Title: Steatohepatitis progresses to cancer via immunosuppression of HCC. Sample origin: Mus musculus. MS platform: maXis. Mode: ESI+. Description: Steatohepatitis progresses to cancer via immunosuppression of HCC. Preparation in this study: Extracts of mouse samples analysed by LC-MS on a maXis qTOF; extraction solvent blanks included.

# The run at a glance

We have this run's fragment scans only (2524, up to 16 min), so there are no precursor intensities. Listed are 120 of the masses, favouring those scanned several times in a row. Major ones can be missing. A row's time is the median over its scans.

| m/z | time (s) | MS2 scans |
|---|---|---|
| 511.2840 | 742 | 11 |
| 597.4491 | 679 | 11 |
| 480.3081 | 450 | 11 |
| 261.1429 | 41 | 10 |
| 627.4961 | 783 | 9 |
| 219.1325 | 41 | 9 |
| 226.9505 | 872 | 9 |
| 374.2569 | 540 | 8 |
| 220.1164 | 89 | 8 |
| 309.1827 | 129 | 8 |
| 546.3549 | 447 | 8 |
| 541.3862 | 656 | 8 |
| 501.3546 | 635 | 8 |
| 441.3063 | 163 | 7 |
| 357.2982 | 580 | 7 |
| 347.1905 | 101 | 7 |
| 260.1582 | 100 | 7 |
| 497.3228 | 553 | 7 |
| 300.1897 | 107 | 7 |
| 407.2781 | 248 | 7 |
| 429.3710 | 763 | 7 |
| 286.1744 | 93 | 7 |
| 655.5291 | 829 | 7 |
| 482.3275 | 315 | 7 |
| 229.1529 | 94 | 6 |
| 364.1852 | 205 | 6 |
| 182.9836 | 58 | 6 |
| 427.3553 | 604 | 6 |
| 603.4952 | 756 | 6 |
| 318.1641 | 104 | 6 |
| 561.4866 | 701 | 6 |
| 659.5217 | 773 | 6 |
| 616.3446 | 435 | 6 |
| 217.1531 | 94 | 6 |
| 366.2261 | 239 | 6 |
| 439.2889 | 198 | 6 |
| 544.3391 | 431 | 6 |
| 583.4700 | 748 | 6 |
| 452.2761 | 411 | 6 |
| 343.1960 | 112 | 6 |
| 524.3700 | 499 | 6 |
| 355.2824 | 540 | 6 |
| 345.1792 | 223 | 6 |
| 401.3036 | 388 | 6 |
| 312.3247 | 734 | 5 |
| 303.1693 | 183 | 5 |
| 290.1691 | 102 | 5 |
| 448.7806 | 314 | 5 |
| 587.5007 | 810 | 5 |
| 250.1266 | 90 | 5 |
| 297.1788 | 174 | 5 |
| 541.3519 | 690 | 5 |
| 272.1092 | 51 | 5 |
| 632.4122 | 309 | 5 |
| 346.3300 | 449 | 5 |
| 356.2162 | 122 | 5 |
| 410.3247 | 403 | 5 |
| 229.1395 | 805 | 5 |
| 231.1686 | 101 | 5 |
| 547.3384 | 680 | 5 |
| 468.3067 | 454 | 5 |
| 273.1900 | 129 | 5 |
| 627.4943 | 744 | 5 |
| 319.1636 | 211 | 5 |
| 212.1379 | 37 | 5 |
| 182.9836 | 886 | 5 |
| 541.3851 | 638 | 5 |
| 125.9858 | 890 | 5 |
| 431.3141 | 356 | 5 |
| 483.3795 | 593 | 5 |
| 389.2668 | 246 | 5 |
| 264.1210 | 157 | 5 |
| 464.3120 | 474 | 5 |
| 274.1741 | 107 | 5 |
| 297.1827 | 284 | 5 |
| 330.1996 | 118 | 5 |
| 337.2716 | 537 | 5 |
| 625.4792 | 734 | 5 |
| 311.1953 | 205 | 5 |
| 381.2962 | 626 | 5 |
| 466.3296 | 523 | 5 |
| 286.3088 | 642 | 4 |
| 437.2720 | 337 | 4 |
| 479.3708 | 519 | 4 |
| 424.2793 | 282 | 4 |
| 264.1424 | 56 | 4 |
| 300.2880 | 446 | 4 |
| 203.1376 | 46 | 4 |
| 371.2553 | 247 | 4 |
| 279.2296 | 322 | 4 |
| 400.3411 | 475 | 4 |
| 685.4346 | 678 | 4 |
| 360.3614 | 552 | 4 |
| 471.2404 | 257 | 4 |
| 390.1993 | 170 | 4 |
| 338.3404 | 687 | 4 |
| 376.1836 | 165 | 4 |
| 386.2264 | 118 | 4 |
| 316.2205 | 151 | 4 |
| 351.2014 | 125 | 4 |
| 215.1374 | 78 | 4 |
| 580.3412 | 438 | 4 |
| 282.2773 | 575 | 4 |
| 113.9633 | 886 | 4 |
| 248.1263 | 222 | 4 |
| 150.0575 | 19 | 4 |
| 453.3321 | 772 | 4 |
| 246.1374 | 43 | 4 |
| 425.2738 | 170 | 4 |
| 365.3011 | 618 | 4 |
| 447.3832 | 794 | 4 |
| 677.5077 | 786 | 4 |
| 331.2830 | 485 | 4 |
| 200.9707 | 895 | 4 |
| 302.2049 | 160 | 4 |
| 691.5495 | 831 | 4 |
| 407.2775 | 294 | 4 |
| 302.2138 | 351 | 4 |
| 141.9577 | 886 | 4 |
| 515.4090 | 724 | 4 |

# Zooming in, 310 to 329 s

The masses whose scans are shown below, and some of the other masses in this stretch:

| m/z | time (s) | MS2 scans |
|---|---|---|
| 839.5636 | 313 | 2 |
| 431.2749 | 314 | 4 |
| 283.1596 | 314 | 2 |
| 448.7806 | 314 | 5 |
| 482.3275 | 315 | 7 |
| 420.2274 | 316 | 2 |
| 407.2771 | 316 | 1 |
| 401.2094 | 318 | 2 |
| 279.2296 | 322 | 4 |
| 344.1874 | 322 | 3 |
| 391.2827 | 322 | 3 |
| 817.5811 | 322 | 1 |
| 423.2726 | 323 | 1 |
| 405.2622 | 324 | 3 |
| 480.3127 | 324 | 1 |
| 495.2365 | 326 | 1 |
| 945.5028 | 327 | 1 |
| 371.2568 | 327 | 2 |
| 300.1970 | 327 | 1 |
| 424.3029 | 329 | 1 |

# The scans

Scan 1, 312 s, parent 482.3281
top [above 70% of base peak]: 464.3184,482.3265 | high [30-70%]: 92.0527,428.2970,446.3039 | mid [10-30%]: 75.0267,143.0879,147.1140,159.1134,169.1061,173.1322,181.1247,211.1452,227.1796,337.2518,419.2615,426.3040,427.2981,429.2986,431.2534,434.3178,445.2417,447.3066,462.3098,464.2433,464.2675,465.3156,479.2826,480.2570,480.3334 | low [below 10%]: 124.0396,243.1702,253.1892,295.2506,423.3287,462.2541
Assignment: [M+H]+ of C27H47NO4S; a weak lead is CSCCNC(=O)CCC(C)C1CCC2C3C(O)CC4CC(O)CCC4(C)C3CC(O)C12C or something close to it. Likely class: Steroids and steroid derivatives. A better scan would help confirm this.
Peak formulas, by exact mass:
75.0267: C3H7S+
92.0527: C3H10NS+
124.0396: C6H6NO2+
143.0879: C8H15S+
173.1322: C13H17+
227.1796: C17H23+
419.2615: C25H39O3S+
423.3287: C26H47O2S+ loss of CHNO2
426.3040: C24H44NO3S+ loss of C3H4O
428.2970: C27H42NOS+ loss of 3 H2O
429.2986: C24H45O4S+ loss of C3H3N
446.3039: C27H44NO2S+ loss of 2 H2O
464.3184: C27H46NO3S+ loss of H2O
482.3265: C27H48NO4S+ (precursor)
Possible structures for C27H47NO4S [M+H]+ (probability):
CSCCNC(=O)CCC(C)C1CCC2C3C(O)CC4CC(O)CCC4(C)C3CC(O)C12C, p=37%
CSCCNC(=O)CCC(C)C1CCC2C3C(O)C(O)C4CC(O)CCC4(C)C3CCC12C, p=11%
something else, p=52%

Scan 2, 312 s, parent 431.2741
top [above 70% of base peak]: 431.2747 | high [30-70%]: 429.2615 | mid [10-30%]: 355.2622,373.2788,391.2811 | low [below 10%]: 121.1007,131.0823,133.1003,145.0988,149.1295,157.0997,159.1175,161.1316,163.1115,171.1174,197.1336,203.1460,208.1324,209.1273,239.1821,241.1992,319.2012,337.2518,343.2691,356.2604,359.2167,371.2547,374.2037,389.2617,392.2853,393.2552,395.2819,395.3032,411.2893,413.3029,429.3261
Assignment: Composition C24H40NaO5+; not identified further.

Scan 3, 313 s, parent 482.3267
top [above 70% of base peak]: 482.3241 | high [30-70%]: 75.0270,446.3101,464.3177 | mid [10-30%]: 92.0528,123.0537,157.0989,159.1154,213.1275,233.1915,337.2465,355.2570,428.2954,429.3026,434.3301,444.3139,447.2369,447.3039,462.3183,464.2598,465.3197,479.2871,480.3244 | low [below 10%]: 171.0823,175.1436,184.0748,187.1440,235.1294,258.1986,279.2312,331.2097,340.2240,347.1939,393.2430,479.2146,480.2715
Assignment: Composition C27H48NO4S+; not identified further. A better scan would help confirm this.

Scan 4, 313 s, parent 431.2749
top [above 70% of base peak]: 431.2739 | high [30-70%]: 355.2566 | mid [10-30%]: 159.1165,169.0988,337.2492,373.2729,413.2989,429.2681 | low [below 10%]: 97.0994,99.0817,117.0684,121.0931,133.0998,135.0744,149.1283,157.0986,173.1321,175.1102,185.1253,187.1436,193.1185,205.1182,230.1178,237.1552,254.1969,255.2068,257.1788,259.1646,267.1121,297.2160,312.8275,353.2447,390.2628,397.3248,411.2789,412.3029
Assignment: Ion formula probably C24H40NaO5+. A better scan would help confirm this.
Peak formulas, by exact mass:
117.0684: C9H9+
133.0998: C10H13+
159.1165: C12H15+
173.1321: C13H17+
175.1102: C12H15O+
193.1185: C10H18NaO2+
205.1182: C11H18NaO2+
259.1646: C15H24NaO2+
297.2160: C19H30NaO+
355.2566: C22H36NaO2+ loss of C2H4O3
373.2729: C24H37O3+

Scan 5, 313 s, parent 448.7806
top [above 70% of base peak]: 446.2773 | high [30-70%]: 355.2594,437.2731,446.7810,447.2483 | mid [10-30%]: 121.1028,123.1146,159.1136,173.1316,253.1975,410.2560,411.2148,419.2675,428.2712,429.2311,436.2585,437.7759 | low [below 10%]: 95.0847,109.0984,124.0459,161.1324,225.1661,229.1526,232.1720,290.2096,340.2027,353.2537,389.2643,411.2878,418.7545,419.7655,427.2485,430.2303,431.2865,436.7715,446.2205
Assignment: Fragments with one fitting formula: 173.1316 C13H17+, 161.1324 C12H17+, 95.0847 C7H11+.

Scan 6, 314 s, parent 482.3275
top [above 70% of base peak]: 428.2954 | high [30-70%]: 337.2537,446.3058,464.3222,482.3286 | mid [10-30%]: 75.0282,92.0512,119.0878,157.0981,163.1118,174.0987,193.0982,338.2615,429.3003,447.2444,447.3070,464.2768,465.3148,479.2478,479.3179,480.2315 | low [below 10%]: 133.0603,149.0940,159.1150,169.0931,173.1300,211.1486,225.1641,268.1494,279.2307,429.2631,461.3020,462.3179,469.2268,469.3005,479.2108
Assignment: Composition C27H48NO4S+; not identified further. A better scan would help confirm this.

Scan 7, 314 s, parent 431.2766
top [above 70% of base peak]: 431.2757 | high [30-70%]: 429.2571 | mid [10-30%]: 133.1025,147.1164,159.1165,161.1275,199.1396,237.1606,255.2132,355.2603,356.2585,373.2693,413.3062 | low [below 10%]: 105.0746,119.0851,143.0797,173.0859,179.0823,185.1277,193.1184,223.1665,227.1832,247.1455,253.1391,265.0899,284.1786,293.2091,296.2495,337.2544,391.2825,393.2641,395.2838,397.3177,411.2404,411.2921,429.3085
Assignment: Ion formula probably C24H40NaO5+. A better scan would help confirm this.

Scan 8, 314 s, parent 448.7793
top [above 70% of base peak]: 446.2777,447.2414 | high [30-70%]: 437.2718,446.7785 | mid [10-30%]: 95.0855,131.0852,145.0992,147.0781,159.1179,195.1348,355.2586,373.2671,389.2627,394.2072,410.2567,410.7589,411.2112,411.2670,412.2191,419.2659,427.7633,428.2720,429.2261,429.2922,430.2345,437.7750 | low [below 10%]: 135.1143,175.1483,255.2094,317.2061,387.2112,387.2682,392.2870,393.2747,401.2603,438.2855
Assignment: Fragments with one fitting formula: 131.0852 C10H11+, 95.0855 C7H11+.

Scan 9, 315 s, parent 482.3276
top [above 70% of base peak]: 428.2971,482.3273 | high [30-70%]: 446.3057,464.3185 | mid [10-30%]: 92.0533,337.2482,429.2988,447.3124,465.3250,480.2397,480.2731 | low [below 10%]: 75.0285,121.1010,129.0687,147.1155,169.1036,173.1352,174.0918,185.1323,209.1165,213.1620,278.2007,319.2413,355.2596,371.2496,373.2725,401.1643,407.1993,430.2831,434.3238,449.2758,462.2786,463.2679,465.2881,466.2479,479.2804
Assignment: [M+H]+ of C27H47NO4S; a weak lead is CSCCNC(=O)CCC(C)C1CCC2C3C(O)CC4CC(O)CCC4(C)C3CC(O)C12C or something close to it. Likely class: Steroids and steroid derivatives. A better scan would help confirm this.
Peak formulas, by exact mass:
92.0533: C3H10NS+
121.1010: C9H13+
129.0687: C10H9+
147.1155: C11H15+
169.1036: C10H17S+
173.1352: C10H21S+
174.0918: C11H12NO+
185.1323: C14H17+
209.1165: C12H17O3+
213.1620: C16H21+
319.2413: C24H31+
355.2596: C24H35O2+
428.2971: C27H42NOS+ loss of 3 H2O
434.3238: C26H44NO4+ loss of CH4S
446.3057: C27H44NO2S+ loss of 2 H2O
447.3124: C27H45NO2S+•
464.3185: C27H46NO3S+ loss of H2O
465.3250: C27H47NO3S+•
482.3273: C27H48NO4S+ (precursor)
Possible structures for C27H47NO4S [M+H]+ (probability):
CSCCNC(=O)CCC(C)C1CCC2C3C(O)CC4CC(O)CCC4(C)C3CC(O)C12C, p=37%
CSCCNC(=O)CCC(C)C1CCC2C3C(O)C(O)C4CC(O)CCC4(C)C3CCC12C, p=11%
something else, p=52%

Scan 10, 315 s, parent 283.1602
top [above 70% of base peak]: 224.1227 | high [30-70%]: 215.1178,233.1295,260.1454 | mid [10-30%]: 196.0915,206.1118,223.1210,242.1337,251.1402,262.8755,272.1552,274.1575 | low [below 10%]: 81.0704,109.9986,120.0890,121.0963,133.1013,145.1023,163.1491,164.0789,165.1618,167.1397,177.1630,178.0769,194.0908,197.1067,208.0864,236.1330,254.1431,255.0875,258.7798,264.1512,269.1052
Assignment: Ion formula probably C12H24N2NaO4+. A better scan would help confirm this. Much of the strong signal is not assigned to this ion.

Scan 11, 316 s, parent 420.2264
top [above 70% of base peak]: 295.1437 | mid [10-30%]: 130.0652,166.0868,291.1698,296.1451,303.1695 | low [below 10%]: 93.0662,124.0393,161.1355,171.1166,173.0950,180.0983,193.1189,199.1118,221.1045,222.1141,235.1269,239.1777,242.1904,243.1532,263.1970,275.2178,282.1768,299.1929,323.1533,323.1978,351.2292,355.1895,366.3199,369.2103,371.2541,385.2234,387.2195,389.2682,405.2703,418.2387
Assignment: Ion formula probably C25H30N3O3+.
Peak formulas, by exact mass:
93.0662: C2H9N2O2+
124.0393: C6H6NO2+
130.0652: C9H8N+
171.1166: C13H15+
173.0950: C12H13O+
239.1777: C18H23+
242.1904: C17H24N+
291.1698: C16H23N2O3+
295.1437: C18H19N2O2+
303.1695: C17H23N2O3+
323.1533: C23H19N2+
323.1978: C22H27O2+ loss of C3H3N3O

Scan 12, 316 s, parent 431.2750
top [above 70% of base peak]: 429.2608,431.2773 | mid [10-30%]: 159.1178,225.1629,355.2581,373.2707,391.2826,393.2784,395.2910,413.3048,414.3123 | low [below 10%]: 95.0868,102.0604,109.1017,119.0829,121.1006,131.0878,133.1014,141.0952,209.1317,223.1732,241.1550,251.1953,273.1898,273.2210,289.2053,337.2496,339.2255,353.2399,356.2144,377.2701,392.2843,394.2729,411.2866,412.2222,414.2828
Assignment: Composition C24H40NaO5+; not identified further. A better scan would help confirm this.

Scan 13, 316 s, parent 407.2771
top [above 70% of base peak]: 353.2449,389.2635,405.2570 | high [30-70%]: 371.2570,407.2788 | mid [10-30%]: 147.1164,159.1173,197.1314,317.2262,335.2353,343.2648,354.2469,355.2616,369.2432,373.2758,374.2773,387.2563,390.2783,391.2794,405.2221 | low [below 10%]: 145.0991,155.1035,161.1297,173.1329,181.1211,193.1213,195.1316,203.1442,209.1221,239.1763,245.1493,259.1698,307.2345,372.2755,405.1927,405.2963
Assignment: Composition C24H39O5+; not identified further. A better scan would help confirm this.

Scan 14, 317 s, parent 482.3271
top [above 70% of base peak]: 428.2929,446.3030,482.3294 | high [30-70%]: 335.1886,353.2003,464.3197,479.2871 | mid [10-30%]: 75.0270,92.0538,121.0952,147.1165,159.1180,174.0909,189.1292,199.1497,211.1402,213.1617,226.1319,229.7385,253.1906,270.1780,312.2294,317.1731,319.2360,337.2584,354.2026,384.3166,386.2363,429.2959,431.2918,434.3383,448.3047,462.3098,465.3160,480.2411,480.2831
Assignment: Composition C27H48NO4S+; not identified further. A better scan would help confirm this.

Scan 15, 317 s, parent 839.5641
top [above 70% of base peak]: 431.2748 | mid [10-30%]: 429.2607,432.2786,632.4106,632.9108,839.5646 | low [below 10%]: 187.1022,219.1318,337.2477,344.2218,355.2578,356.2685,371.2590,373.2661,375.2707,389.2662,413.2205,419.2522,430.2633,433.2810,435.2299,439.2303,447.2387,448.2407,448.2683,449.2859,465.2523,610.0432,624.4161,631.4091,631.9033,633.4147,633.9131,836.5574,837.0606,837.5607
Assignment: Composition C48H80NaO10+; not identified further. Likely class: Steroids and steroid derivatives.
Peak formulas, by exact mass:
355.2578: C22H36NaO2+
447.2387: C25H35O7+

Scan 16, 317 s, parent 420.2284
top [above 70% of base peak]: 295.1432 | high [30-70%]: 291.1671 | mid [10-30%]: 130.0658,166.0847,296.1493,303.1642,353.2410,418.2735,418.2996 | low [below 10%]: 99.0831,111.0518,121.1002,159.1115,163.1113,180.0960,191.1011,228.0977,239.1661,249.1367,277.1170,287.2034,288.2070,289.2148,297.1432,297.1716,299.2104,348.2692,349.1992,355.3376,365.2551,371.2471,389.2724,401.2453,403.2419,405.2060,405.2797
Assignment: Ion formula probably C25H30N3O3+. A better scan would help confirm this.
Peak formulas, by exact mass:
121.1002: C9H13+
159.1115: C7H15N2O2+
163.1113: C11H15O+
166.0847: C9H12NO2+
249.1367: C17H17N2+
291.1671: C16H23N2O3+
295.1432: C18H19N2O2+
299.2104: C19H27N2O+

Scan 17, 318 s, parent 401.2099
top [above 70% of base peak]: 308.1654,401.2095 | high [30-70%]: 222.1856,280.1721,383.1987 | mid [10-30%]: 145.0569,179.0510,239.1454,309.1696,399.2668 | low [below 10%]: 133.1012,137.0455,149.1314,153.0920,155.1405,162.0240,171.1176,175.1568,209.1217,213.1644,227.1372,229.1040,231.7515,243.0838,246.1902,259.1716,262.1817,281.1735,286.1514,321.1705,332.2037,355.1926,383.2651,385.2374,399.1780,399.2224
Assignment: C19H33N2O5S+; most likely C19H32N2O5S as [M+H]+. No structure assigned.
Peak formulas, by exact mass:
133.1012: C10H13+
149.1314: C11H17+
179.0510: C10H11OS+
222.1856: C14H24NO+
227.1372: C11H19N2O3+
239.1454: C14H23OS+
259.1716: C14H27O2S+
262.1817: C13H28NO2S+
280.1721: C16H26NOS+
308.1654: C17H26NO2S+ loss of C2H7NO3
383.1987: C19H31N2O4S+ loss of H2O
401.2095: C19H33N2O5S+ (precursor)

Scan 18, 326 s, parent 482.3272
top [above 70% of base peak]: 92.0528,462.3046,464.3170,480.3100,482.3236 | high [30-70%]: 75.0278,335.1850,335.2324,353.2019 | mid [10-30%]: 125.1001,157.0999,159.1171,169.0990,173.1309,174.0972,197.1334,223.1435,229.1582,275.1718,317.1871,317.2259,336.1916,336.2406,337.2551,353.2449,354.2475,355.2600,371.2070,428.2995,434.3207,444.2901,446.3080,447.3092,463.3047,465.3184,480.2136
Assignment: C27H48NO4S+; most likely C27H47NO4S as [M+H]+. No structure assigned.

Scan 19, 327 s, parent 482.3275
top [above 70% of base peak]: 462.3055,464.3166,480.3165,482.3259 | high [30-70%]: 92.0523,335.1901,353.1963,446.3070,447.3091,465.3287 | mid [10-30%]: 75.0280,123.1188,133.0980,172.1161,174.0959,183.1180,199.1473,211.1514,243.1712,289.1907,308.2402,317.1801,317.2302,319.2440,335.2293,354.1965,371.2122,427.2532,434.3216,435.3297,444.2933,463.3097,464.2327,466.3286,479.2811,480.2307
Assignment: Composition C27H48NO4S+; not identified further. A better scan would help confirm this.

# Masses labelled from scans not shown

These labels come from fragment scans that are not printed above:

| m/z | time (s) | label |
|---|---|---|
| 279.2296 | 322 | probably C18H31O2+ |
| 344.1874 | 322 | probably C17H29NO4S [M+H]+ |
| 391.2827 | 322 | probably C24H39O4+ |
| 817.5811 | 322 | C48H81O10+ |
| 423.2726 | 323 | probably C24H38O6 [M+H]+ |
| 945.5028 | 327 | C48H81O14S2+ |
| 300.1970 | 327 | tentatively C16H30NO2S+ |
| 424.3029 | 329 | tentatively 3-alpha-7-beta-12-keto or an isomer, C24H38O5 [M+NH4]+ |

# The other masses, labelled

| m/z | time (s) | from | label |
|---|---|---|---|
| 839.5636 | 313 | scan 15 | C48H80NaO10+ |
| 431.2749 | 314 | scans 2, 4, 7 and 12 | probably C24H40NaO5+ |
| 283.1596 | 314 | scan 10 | tentatively C12H24N2NaO4+ (the spectrum may be mixed) |
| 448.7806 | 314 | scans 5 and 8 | unknown |
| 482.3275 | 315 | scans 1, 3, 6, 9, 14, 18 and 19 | tentatively CSCCNC(=O)CCC(C)C1CCC2C3C(O)CC4CC(O)CCC4(C)C3CC(O)C12C or an isomer, C27H47NO4S [M+H]+ |
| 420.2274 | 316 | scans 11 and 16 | tentatively C25H30N3O3+ |
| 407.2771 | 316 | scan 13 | probably C24H39O5+ |
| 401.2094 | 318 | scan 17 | probably C19H32N2O5S [M+H]+ |
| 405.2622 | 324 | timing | probably [M+H-H2O]+ of the molecule that gives 423.2726 (C24H38O6) |
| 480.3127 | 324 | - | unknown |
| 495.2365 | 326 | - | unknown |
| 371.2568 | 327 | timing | probably [M+H-2H2O]+ of the molecule that gives 424.3029 (tentatively 3-alpha-7-beta-12-keto or an isomer) |

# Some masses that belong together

- At 323 s, 2 masses probably come from one molecule, C24H38O6: 423.2726 [M+H]+ and 405.2622 [M+H-H2O]+.
- At 329 s, 2 masses probably come from one molecule, tentatively 3-alpha-7-beta-12-keto or an isomer (C24H38O5): 424.3029 [M+NH4]+ and 371.2568 [M+H-2H2O]+.